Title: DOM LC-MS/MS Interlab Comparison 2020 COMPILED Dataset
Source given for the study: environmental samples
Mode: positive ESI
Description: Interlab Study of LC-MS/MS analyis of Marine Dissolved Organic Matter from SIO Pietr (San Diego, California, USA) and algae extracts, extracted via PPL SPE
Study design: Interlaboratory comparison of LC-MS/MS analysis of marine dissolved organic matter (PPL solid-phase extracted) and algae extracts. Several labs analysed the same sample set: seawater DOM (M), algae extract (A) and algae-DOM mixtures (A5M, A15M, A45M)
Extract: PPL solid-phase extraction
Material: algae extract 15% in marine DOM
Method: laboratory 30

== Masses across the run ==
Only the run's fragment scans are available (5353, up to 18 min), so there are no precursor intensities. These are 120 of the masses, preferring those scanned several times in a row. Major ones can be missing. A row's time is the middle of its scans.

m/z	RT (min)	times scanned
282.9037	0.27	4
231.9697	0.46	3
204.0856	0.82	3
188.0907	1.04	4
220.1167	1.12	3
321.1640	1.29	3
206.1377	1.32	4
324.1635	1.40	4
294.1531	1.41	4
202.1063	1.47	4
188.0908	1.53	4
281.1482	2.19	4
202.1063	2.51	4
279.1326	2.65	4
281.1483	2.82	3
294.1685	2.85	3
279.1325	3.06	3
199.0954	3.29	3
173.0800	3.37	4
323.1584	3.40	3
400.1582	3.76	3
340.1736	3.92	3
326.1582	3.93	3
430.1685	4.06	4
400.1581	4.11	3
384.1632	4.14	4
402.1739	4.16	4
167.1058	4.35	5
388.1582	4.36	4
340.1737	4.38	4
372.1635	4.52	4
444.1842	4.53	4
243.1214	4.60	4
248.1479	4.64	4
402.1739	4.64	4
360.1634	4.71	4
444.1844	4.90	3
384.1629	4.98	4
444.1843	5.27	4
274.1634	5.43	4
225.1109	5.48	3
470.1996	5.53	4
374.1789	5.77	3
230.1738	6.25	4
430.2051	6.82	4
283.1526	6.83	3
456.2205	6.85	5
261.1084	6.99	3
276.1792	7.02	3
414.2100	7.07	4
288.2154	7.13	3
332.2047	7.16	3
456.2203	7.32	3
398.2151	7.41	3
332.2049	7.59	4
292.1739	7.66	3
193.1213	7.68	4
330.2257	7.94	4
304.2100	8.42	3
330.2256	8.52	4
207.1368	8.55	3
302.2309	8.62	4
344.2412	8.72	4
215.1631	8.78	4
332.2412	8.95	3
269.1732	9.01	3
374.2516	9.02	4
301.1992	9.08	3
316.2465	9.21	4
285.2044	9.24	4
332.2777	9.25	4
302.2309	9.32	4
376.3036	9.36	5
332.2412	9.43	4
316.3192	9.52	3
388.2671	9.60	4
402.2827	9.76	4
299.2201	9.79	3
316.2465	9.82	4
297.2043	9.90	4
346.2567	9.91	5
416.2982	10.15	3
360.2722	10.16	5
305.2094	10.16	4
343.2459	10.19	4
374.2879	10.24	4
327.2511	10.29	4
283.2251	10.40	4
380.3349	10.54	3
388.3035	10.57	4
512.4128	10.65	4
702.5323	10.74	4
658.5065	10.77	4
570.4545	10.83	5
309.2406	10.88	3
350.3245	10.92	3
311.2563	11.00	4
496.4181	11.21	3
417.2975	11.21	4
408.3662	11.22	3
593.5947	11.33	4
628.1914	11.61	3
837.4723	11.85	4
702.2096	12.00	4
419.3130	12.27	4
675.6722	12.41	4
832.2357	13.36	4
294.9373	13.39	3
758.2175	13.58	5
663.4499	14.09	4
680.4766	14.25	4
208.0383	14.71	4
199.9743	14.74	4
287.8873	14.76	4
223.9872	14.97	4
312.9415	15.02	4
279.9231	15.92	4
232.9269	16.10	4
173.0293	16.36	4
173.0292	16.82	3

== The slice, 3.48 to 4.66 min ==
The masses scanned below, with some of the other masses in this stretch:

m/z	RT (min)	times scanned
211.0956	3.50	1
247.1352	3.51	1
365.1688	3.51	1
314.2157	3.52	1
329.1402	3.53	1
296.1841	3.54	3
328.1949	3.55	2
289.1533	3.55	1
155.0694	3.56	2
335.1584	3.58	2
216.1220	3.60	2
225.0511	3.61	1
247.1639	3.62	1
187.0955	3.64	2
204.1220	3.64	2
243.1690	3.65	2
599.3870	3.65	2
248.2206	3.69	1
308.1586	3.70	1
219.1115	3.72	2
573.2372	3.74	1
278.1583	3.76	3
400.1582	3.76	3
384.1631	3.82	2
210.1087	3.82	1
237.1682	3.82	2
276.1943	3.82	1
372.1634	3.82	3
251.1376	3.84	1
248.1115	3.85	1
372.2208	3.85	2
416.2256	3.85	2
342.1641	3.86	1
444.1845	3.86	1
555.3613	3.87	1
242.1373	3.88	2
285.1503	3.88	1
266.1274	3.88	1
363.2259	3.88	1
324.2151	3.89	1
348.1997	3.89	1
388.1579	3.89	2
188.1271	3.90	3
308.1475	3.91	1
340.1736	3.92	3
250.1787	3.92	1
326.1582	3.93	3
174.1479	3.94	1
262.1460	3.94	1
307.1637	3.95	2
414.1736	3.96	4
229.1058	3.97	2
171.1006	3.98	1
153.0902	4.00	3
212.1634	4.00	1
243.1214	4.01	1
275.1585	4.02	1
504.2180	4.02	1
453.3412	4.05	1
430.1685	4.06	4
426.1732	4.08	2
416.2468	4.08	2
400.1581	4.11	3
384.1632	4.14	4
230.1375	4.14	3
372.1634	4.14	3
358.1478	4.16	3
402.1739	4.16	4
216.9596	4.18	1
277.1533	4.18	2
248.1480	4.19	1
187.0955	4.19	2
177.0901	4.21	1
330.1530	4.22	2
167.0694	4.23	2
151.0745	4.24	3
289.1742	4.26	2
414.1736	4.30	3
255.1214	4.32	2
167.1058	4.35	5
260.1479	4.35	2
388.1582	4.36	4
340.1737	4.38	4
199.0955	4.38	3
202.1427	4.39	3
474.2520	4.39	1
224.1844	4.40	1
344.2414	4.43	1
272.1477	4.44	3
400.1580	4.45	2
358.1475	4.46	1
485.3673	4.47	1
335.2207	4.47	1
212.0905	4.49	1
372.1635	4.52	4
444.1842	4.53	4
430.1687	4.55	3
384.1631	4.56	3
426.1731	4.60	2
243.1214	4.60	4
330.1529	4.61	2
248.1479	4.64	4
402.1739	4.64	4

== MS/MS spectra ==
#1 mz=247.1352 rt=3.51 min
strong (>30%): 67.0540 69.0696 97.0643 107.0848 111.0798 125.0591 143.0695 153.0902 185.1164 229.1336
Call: Tentative composition C11H20NO5+. The selected precursor is its M+1 isotope peak.

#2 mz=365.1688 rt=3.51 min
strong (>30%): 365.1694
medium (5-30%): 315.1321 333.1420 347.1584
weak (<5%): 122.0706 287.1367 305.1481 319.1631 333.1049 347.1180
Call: The ion is C18H25N2O6+.
Peak assignments: 287.1367 = C16H19N2O3+; 305.1481 = C16H21N2O4+; 315.1321 = C17H19N2O4+; 319.1631 = C17H23N2O4+; 333.1420 = C17H21N2O5+; 347.1584 = C18H23N2O5+; 365.1694 = precursor

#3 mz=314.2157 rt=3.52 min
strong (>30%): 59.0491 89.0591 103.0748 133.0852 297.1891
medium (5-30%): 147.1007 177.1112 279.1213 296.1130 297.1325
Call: Ion C13H32NO7+, likely [M+NH4]+ of C13H28O7; structure open.
Structure candidates for C13H28O7 [M+NH4]+, most likely first: hexaethylene glycol monomethyl ether, COCCOCCOCCOCCOCCOCCO, p=0.46; none of these, p=0.54
Peak assignments: 59.0491 = C3H7O+; 89.0591 = C4H9O2+; 103.0748 = C5H11O2+; 133.0852 = C6H13O3+; 147.1007 = C7H15O3+; 297.1891 = C13H29O7+

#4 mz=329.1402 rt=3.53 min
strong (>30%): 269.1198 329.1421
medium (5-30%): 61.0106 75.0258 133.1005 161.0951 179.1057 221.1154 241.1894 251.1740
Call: Precursor loses C2H4O2 to 269.1198. By mass alone: 133.1005 C10H13+.

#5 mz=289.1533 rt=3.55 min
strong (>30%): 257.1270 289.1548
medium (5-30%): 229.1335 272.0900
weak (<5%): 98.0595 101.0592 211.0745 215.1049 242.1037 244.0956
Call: The ion is C16H21N2O3+.
Peak assignments: 98.0595 = C5H8NO+; 257.1270 = C15H17N2O2+; 289.1548 = precursor

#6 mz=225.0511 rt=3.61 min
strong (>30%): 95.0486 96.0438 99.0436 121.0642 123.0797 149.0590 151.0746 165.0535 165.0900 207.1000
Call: Ion C9H14KO4+, likely [M+K]+ of C9H14O4; structure open. Another ion of the same compound would help confirm this.
Peak assignments: 95.0486 = C6H7O+; 99.0436 = C5H7O2+; 121.0642 = C8H9O+; 123.0797 = C8H11O+; 149.0590 = C9H9O2+; 151.0746 = C9H11O2+

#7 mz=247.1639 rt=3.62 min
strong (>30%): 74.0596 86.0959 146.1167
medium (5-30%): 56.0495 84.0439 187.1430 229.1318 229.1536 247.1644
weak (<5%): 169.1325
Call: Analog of Thr-Ile (CCC(C)C(NC(=O)C(N)C(C)O)C(=O)O); mass difference +14.0157, +CH2. So [M+H]+ of C11H22N2O4. The scaffold is a hypothesis.
Peak assignments: 56.0495 = C3H6N+; 74.0596 = C3H8NO+; 84.0439 = C4H6NO+; 86.0959 = C5H12N+; 146.1167 = C7H16NO2+; 169.1325 = C9H17N2O+; 187.1430 = C9H19N2O2+; 229.1536 = C11H21N2O3+; 247.1644 = precursor

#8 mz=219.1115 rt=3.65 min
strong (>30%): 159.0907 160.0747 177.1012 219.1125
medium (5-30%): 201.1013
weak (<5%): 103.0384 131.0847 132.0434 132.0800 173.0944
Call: Ion C12H15N2O2+, likely [M+H]+ of C12H14N2O2; structure open. Class: Indoles and derivatives.
Structure candidates for C12H14N2O2 [M+H]+, most likely first: N-Acetylserotonin, CC(=O)NCCc1c[nH]c2ccc(O)cc12, p=0.11; 3a-acetoxyl-1,2,3,3a,8,8a-hexahydropyrrolo-[2,3-b]indol, CC(=O)OC12CCNC1Nc1ccccc12, p=0.03; none of these, p=0.86
Peak assignments: 159.0907 = C10H11N2+; 160.0747 = C10H10NO+; 177.1012 = C10H13N2O+; 201.1013 = C12H13N2O+; 219.1125 = precursor

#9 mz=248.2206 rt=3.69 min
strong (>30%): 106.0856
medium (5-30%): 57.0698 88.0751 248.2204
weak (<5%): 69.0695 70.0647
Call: The ion is C13H30NO3+. Class: Organonitrogen compounds.
Peak assignments: 57.0698 = C4H9+; 88.0751 = C4H10NO+; 106.0856 = C4H12NO2+; 248.2204 = precursor

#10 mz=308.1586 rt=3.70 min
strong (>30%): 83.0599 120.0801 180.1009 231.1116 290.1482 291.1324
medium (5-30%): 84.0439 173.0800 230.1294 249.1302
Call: Ion C15H22N3O4+, likely [M+H]+ of C15H21N3O4; structure open.
Structure candidates for C15H21N3O4 [M+H]+, most likely first: COC(=O)C(Cc1ccccc1)NC(=O)C(N)CCC(N)=O (in silico), p=0.16; none of these, p=0.84
Peak assignments: 83.0599 = C4H7N2+; 84.0439 = C4H6NO+; 120.0801 = C8H10N+; 173.0800 = C8H13O4+; 180.1009 = C10H14NO2+; 231.1116 = C13H15N2O2+; 290.1482 = C15H20N3O3+; 291.1324 = C15H19N2O4+

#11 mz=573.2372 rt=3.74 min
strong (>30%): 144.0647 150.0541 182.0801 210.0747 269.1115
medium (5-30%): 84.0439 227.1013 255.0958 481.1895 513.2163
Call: The ion is C24H37N4O12+.
Peak assignments: 84.0439 = C4H6NO+; 144.0647 = C6H10NO3+; 150.0541 = C8H8NO2+; 182.0801 = C9H12NO3+; 210.0747 = C10H12NO4+; 227.1013 = C10H15N2O4+; 255.0958 = C11H15N2O5+; 269.1115 = C12H17N2O5+; 481.1895 = C21H29N4O9+; 513.2163 = C22H33N4O10+

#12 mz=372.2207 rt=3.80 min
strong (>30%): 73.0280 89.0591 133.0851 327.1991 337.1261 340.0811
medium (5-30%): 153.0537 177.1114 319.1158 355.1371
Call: Tentatively O=C(O)CCOCCOCCOCCOCCOCCOCCO (C15H30O9, [M+NH4]+).
Structure candidates for C15H30O9 [M+NH4]+, most likely first: O=C(O)CCOCCOCCOCCOCCOCCOCCO, p=0.70; none of these, p=0.30
Peak assignments: 73.0280 = C3H5O2+; 89.0591 = C4H9O2+; 133.0851 = C6H13O3+; 153.0537 = C8H9O3+; 177.1114 = C8H17O4+; 327.1991 = C14H31O8+

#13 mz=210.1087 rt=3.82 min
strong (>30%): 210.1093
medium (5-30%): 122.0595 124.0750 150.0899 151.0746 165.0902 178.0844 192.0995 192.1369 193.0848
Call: Tentative composition C9H17NNaO3+. Another ion of the same compound would help confirm this.

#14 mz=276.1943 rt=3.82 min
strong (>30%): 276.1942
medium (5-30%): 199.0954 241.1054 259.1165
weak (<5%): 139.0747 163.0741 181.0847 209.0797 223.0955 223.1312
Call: Tentative composition C17H26NO2+. This spectrum alone may not be enough to confirm it.

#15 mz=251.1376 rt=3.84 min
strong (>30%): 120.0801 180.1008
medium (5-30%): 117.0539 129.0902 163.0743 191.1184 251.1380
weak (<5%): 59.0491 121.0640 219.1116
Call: Tentatively COC(=O)C(Cc1ccccc1)NC(=O)C(C)N or a related isomer (C13H18N2O3, [M+H]+). Class: Carboxylic acids and derivatives.
Peak assignments: 59.0491 = C3H7O+; 117.0539 = C5H9O3+; 120.0801 = C8H10N+; 129.0902 = C7H13O2+; 163.0743 = C10H11O2+; 180.1008 = C10H14NO2+; 251.1380 = precursor

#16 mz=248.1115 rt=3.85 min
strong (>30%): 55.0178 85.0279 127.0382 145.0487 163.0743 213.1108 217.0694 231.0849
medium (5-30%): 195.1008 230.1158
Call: Ion C10H18NO6+, likely [M+NH4]+ of C10H14O6; structure open.
Peak assignments: 55.0178 = C3H3O+; 85.0279 = C4H5O2+; 127.0382 = C6H7O3+; 145.0487 = C6H9O4+; 217.0694 = C9H13O6+; 231.0849 = C10H15O6+

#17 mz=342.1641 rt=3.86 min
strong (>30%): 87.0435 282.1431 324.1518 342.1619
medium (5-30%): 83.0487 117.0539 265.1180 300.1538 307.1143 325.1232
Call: Precursor loses C2H2O to 300.1538, C2H4O2 to 282.1431. By mass alone: 117.0539 C5H9O3+, 87.0435 C4H7O2+, 83.0487 C5H7O+.

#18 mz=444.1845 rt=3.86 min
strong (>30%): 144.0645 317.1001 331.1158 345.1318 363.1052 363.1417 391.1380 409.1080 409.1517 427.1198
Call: The ion is C20H30NO10+.
Peak assignments: 317.1001 = C17H17O6+; 331.1158 = C18H19O6+; 345.1318 = C19H21O6+; 363.1052 = C18H19O8+; 363.1417 = C19H23O7+

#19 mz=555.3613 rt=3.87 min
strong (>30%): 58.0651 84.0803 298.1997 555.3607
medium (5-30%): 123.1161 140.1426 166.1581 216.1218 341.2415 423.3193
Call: Ion C29H51N2O8+, likely [M+H]+ of C29H50N2O8; structure open.
Peak assignments: 58.0651 = C3H8N+; 84.0803 = C5H10N+; 123.1161 = C9H15+; 140.1426 = C9H18N+; 166.1581 = C11H20N+; 216.1218 = C10H18NO4+; 298.1997 = C16H28NO4+; 341.2415 = C18H33N2O4+; 423.3193 = C24H43N2O4+; 555.3607 = precursor

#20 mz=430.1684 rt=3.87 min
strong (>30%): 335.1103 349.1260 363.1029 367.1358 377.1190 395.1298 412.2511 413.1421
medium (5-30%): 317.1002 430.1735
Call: Ion C19H28NO10+, likely [M+NH4]+ of C19H24O10; structure open.
Peak assignments: 317.1002 = C17H17O6+; 335.1103 = C17H19O7+; 349.1260 = C18H21O7+; 367.1358 = C18H23O8+; 413.1421 = C19H25O10+

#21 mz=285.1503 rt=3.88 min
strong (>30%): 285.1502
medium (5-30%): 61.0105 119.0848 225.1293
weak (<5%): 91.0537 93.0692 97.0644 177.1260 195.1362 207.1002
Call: Tentative composition C15H25O3S+.
Peak assignments: 61.0105 = C2H5S+; 91.0537 = C7H7+; 93.0692 = C7H9+; 97.0644 = C6H9O+; 119.0848 = C9H11+; 177.1260 = C12H17O+; 195.1362 = C12H19O2+; 207.1002 = C12H15O3+; 225.1293 = C13H21OS+; 285.1502 = precursor

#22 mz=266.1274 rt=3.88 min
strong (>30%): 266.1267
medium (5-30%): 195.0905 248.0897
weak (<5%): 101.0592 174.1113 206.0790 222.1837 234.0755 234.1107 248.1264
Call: Tentative composition C16H16N3O+. Another ion of the same compound would help confirm this.
Peak assignments: 195.0905 = C13H11N2+; 266.1267 = precursor

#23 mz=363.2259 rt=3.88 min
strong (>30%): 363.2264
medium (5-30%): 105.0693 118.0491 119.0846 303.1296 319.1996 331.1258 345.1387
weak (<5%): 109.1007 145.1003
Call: Tentative composition C20H31N2O4+. A better scan would help confirm this.
Peak assignments: 105.0693 = C8H9+; 109.1007 = C8H13+; 118.0491 = C4H8NO3+; 119.0846 = C9H11+; 145.1003 = C11H13+; 319.1996 = C18H27N2O3+; 363.2264 = precursor

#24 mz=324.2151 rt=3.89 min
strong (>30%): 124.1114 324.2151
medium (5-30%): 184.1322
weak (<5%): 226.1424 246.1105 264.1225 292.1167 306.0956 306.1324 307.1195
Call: Ion C18H30NO4+, likely [M+H]+ of C18H29NO4; structure open.
Peak assignments: 124.1114 = C8H14N+; 184.1322 = C10H18NO2+; 226.1424 = C12H20NO3+; 324.2151 = precursor

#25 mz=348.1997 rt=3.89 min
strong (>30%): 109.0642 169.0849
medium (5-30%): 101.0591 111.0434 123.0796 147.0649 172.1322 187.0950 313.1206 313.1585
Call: Ranked ion formulas (unconfirmed): C16H30NO7+, score 0.75. If C16H30NO7+: assigned product ions: 187.0950 C9H15O4+, 172.1322 C9H18NO2+, 169.0849 C9H13O3+, 147.0649 C6H11O4+, 123.0796 C8H11O+, 111.0434 C6H7O2+, 109.0642 C7H9O+, 101.0591 C5H9O2+.

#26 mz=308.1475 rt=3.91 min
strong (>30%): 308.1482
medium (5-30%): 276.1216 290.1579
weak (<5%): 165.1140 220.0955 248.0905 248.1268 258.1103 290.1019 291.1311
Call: The ion is C16H22NO5+.

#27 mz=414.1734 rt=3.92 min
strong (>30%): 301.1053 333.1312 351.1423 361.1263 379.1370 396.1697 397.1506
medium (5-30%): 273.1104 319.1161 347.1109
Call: Precursor loses H2O + NH3 to 379.1370.

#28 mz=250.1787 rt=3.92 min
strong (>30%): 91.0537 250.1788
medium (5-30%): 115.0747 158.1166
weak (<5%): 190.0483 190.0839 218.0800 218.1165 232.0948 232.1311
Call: Ion C15H24NO2+, likely [M]+ of C15H24NO2; structure open.
Structure candidates for C15H24NO2 [M]+, most likely first: COC(=O)CCCC[N+](C)(C)Cc1ccccc1 (in silico), p=0.08; C[N+](C)(CCCCCC(=O)O)Cc1ccccc1 (in silico), p=0.03; benzyl-dimethyl-(3-propanoyloxypropyl)azanium, CCC(=O)OCCC[N+](C)(C)Cc1ccccc1, p=0.03; none of these, p=0.86
Peak assignments: 91.0537 = C7H7+; 115.0747 = C6H11O2+; 158.1166 = C8H16NO2+; 250.1788 = precursor

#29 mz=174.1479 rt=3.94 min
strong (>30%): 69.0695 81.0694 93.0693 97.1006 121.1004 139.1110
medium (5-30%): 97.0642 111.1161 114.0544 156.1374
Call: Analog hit: Allyl hexanoate | C=CCOC(=O)CCCCC | [M+H]+ | delta +17.0265 | +H3N. That gives C9H20NO2+. Suggests ammonia added, most simply the ammonium adduct of the same compound. The formula is firmer than the structure.
Peak assignments: 69.0695 = C5H9+; 81.0694 = C6H9+; 93.0693 = C7H9+; 97.0642 = C6H9O+; 97.1006 = C7H13+; 111.1161 = C8H15+; 121.1004 = C9H13+; 139.1110 = C9H15O+; 156.1374 = C9H18NO+

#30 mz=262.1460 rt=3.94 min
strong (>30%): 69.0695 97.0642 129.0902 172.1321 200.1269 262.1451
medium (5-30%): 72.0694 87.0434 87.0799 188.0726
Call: The ion is best explained as C12H24NO3S+.
Peak assignments: 69.0695 = C5H9+; 87.0434 = C4H7O2+; 87.0799 = C5H11O+; 97.0642 = C6H9O+; 129.0902 = C7H13O2+; 172.1321 = C9H18NO2+; 188.0726 = C8H14NO2S+; 200.1269 = C10H18NO3+; 262.1451 = precursor

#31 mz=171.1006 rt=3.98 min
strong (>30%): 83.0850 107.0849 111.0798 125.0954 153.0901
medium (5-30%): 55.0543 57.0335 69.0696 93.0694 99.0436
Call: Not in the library, but it fragments like 6-[(2Z)-pent-2-en-1-yl]oxan-2-one (CCC=CCC1CCCC(=O)O1) offset by +1.9793 = +O -CH2. That gives C9H14O3 ([M+H]+). The link is tentative.
Peak assignments: 55.0543 = C4H7+; 57.0335 = C3H5O+; 69.0696 = C5H9+; 83.0850 = C6H11+; 93.0694 = C7H9+; 99.0436 = C5H7O2+; 107.0849 = C8H11+; 111.0798 = C7H11O+; 125.0954 = C8H13O+; 153.0901 = C9H13O2+

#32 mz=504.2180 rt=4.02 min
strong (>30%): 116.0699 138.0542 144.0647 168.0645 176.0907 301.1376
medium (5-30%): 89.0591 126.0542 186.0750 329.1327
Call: Level 3: related to the [M+H]+ ion of (anNAM)-Ae, CC(=O)NC1C2OCC(O2)C(O)C1OC(C)C(=O)NC(C)C(=O)NC(CCC(=O)O)C(=O)O, with +C2H4 (+28.0313 Da). Formula C21H33N3O11, [M+H]+. The formula is firmer than the structure.
Peak assignments: 116.0699 = C5H10NO2+; 126.0542 = C6H8NO2+; 138.0542 = C7H8NO2+; 144.0647 = C6H10NO3+; 168.0645 = C8H10NO3+; 176.0907 = C7H14NO4+; 186.0750 = C8H12NO4+; 301.1376 = C13H21N2O6+; 329.1327 = C14H21N2O7+

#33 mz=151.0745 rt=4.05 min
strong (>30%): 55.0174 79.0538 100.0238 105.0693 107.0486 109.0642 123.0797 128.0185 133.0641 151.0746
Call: The ion is C9H11O2+.
Peak assignments: 55.0174 = C3H3O+; 79.0538 = C6H7+; 105.0693 = C8H9+; 107.0486 = C7H7O+; 109.0642 = C7H9O+; 123.0797 = C8H11O+; 133.0641 = C9H9O+; 151.0746 = precursor

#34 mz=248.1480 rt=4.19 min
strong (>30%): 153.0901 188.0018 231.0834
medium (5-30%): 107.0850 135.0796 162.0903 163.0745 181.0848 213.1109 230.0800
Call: Tentative composition C11H22NO5+.
Peak assignments: 107.0850 = C8H11+; 135.0796 = C9H11O+; 153.0901 = C9H13O2+; 162.0903 = C10H12NO+; 163.0745 = C10H11O2+; 181.0848 = C10H13O3+; 213.1109 = C11H17O4+

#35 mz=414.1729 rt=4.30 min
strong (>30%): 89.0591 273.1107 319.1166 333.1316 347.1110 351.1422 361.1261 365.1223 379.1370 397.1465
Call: Ranked ion formulas (unconfirmed): C19H28NO9+, score 0.81. If C19H28NO9+: peaks explained: 397.1465 C19H25O9+, 379.1370 C19H23O8+, 361.1261 C19H21O7+, 351.1422 C18H23O7+, 347.1110 C18H19O7+, 333.1316 C18H21O6+, 319.1166 C17H19O6+, 273.1107 C16H17O4+, 89.0591 C4H9O2+. Precursor loses NH3 to 397.1465, H2O + NH3 to 379.1370.

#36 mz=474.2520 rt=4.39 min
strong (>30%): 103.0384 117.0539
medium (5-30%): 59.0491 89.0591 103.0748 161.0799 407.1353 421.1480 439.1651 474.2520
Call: Tentatively COC(=O)COCCOCCOCCOCCOCCOCCOCCOCC(=O)O (C19H36O12, [M+NH4]+).
Structure candidates for C19H36O12 [M+NH4]+, most likely first: COC(=O)COCCOCCOCCOCCOCCOCCOCCOCC(=O)O, p=0.52; none of these, p=0.48
Peak assignments: 59.0491 = C3H7O+; 89.0591 = C4H9O2+; 103.0384 = C4H7O3+; 103.0748 = C5H11O2+; 117.0539 = C5H9O3+; 161.0799 = C7H13O4+; 474.2520 = precursor

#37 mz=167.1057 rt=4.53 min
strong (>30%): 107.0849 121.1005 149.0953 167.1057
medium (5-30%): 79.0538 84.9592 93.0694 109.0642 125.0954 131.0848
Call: The ion is C10H15O2+. Possibly formed in the source.
Peak assignments: 79.0538 = C6H7+; 93.0694 = C7H9+; 107.0849 = C8H11+; 109.0642 = C7H9O+; 121.1005 = C9H13+; 125.0954 = C8H13O+; 131.0848 = C10H11+; 149.0953 = C10H13O+; 167.1057 = precursor

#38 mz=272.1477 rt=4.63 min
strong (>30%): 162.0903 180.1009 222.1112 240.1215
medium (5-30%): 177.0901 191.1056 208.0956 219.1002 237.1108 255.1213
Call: The ion is C13H22NO5+.
Peak assignments: 162.0903 = C10H12NO+; 177.0901 = C11H13O2+; 180.1009 = C10H14NO2+; 191.1056 = C12H15O2+; 208.0956 = C11H14NO3+; 219.1002 = C13H15O3+; 222.1112 = C12H16NO3+; 237.1108 = C13H17O4+; 240.1215 = C12H18NO4+; 255.1213 = C13H19O5+

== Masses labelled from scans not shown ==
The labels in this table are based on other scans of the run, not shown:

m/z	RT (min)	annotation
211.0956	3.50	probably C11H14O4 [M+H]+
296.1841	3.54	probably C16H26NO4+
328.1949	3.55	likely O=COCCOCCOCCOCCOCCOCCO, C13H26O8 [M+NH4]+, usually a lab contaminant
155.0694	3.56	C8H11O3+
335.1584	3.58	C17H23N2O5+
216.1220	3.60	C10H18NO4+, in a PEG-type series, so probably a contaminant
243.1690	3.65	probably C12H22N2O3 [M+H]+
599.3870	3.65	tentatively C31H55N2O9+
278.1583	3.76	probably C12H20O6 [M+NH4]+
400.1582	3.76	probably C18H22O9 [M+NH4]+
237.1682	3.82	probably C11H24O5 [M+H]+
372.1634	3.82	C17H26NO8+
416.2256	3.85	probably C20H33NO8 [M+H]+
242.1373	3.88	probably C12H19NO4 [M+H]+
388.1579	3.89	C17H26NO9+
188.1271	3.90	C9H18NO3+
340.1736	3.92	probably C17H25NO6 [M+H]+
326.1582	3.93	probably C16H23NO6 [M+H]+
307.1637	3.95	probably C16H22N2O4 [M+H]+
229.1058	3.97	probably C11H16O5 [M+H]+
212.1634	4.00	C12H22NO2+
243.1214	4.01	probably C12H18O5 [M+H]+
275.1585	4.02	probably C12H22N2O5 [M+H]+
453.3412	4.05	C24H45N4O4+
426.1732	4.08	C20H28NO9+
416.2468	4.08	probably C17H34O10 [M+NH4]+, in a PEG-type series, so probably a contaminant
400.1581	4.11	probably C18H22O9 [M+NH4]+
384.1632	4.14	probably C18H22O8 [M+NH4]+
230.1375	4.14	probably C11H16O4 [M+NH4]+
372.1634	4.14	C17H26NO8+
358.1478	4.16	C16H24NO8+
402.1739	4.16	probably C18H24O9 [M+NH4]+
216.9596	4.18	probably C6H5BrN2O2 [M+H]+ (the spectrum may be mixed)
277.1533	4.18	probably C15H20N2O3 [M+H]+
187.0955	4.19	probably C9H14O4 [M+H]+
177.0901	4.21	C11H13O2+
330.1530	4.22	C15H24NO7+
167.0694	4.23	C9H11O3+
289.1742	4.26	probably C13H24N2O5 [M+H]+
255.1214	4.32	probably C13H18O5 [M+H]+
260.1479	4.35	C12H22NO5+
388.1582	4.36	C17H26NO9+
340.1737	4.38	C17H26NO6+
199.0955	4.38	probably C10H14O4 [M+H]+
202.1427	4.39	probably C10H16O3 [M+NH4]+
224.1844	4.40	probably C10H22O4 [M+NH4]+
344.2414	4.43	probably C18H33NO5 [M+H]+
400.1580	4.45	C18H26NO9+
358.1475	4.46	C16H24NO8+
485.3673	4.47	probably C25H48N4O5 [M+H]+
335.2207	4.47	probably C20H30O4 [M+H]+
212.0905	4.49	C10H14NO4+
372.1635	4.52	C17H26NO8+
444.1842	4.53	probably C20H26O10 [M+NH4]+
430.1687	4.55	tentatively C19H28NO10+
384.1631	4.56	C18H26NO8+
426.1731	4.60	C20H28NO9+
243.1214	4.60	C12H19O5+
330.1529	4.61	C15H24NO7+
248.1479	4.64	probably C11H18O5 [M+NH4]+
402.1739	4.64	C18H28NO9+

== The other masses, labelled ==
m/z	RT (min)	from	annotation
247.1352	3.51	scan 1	perhaps an isotope peak of C11H20NO5+
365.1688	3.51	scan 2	C18H25N2O6+
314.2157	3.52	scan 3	probably C13H28O7 [M+NH4]+
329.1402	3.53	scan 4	unknown
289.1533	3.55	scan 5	C16H21N2O3+
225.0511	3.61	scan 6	probably C9H14O4 [M+K]+
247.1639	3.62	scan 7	probably C11H22N2O4 [M+H]+
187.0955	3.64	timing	probably [M+H]+ of the molecule that gives 225.0511 (C9H14O4)
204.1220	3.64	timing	probably [M+NH4]+ of the molecule that gives 225.0511 (C9H14O4)
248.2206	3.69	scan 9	C13H30NO3+
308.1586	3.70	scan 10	probably C15H21N3O4 [M+H]+
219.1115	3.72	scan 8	probably C12H14N2O2 [M+H]+
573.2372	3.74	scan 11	C24H37N4O12+
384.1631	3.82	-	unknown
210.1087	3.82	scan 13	tentatively C9H17NNaO3+
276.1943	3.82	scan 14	tentatively C17H26NO2+
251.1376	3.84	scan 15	tentatively COC(=O)C(Cc1ccccc1)NC(=O)C(C)N or an isomer, C13H18N2O3 [M+H]+
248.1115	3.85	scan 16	probably C10H14O6 [M+NH4]+
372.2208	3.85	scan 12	tentatively O=C(O)CCOCCOCCOCCOCCOCCOCCO, C15H30O9 [M+NH4]+, usually a lab contaminant
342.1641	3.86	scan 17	unknown
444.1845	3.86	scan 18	C20H30NO10+
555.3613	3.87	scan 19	probably C29H50N2O8 [M+H]+
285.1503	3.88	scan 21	tentatively C15H25O3S+
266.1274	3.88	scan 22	tentatively C16H16N3O+
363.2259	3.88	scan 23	tentatively C20H31N2O4+
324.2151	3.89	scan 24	probably C18H29NO4 [M+H]+
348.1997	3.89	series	probably an ethoxylated polymer, in a series 44.026 Da apart in neutral mass
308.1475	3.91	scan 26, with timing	probably [M+H-H2O]+ of the molecule that gives 326.1582 (C16H23NO6)
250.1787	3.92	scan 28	probably C15H24NO2 [M]+
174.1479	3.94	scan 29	C9H20NO2+
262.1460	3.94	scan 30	C12H24NO3S+
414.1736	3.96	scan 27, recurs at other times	unknown (perhaps background, or a peak's tail)
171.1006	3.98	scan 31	probably C9H14O3 [M+H]+
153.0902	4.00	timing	probably [M+H-H2O]+ of the molecule that gives 171.1006 (C9H14O3)
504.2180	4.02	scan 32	probably C21H33N3O11 [M+H]+
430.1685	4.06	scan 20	probably C19H24O10 [M+NH4]+
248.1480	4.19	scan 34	tentatively C11H22NO5+
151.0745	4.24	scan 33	C9H11O2+
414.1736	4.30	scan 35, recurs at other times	unknown (perhaps background, or a peak's tail)
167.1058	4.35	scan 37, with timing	probably [M+H-H2O]+ of the molecule that gives 202.1427 (C10H16O3)
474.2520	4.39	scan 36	tentatively COC(=O)COCCOCCOCCOCCOCCOCCOCCOCC(=O)O, C19H36O12 [M+NH4]+, usually a lab contaminant
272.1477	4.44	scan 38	C13H22NO5+

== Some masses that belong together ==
- At 3.61 min, 3 masses probably come from one molecule, C9H14O4: 225.0511 [M+K]+, 187.0955 [M+H]+ and 204.1220 [M+NH4]+.
- At 3.93 min, 2 masses probably come from one molecule, C16H23NO6: 326.1582 [M+H]+ and 308.1475 [M+H-H2O]+.
- At 3.98 min, 2 masses probably come from one molecule, C9H14O3: 171.1006 [M+H]+ and 153.0902 [M+H-H2O]+.
- At 4.39 min, 2 masses probably come from one molecule, C10H16O3: 202.1427 [M+NH4]+ and 167.1058 [M+H-H2O]+.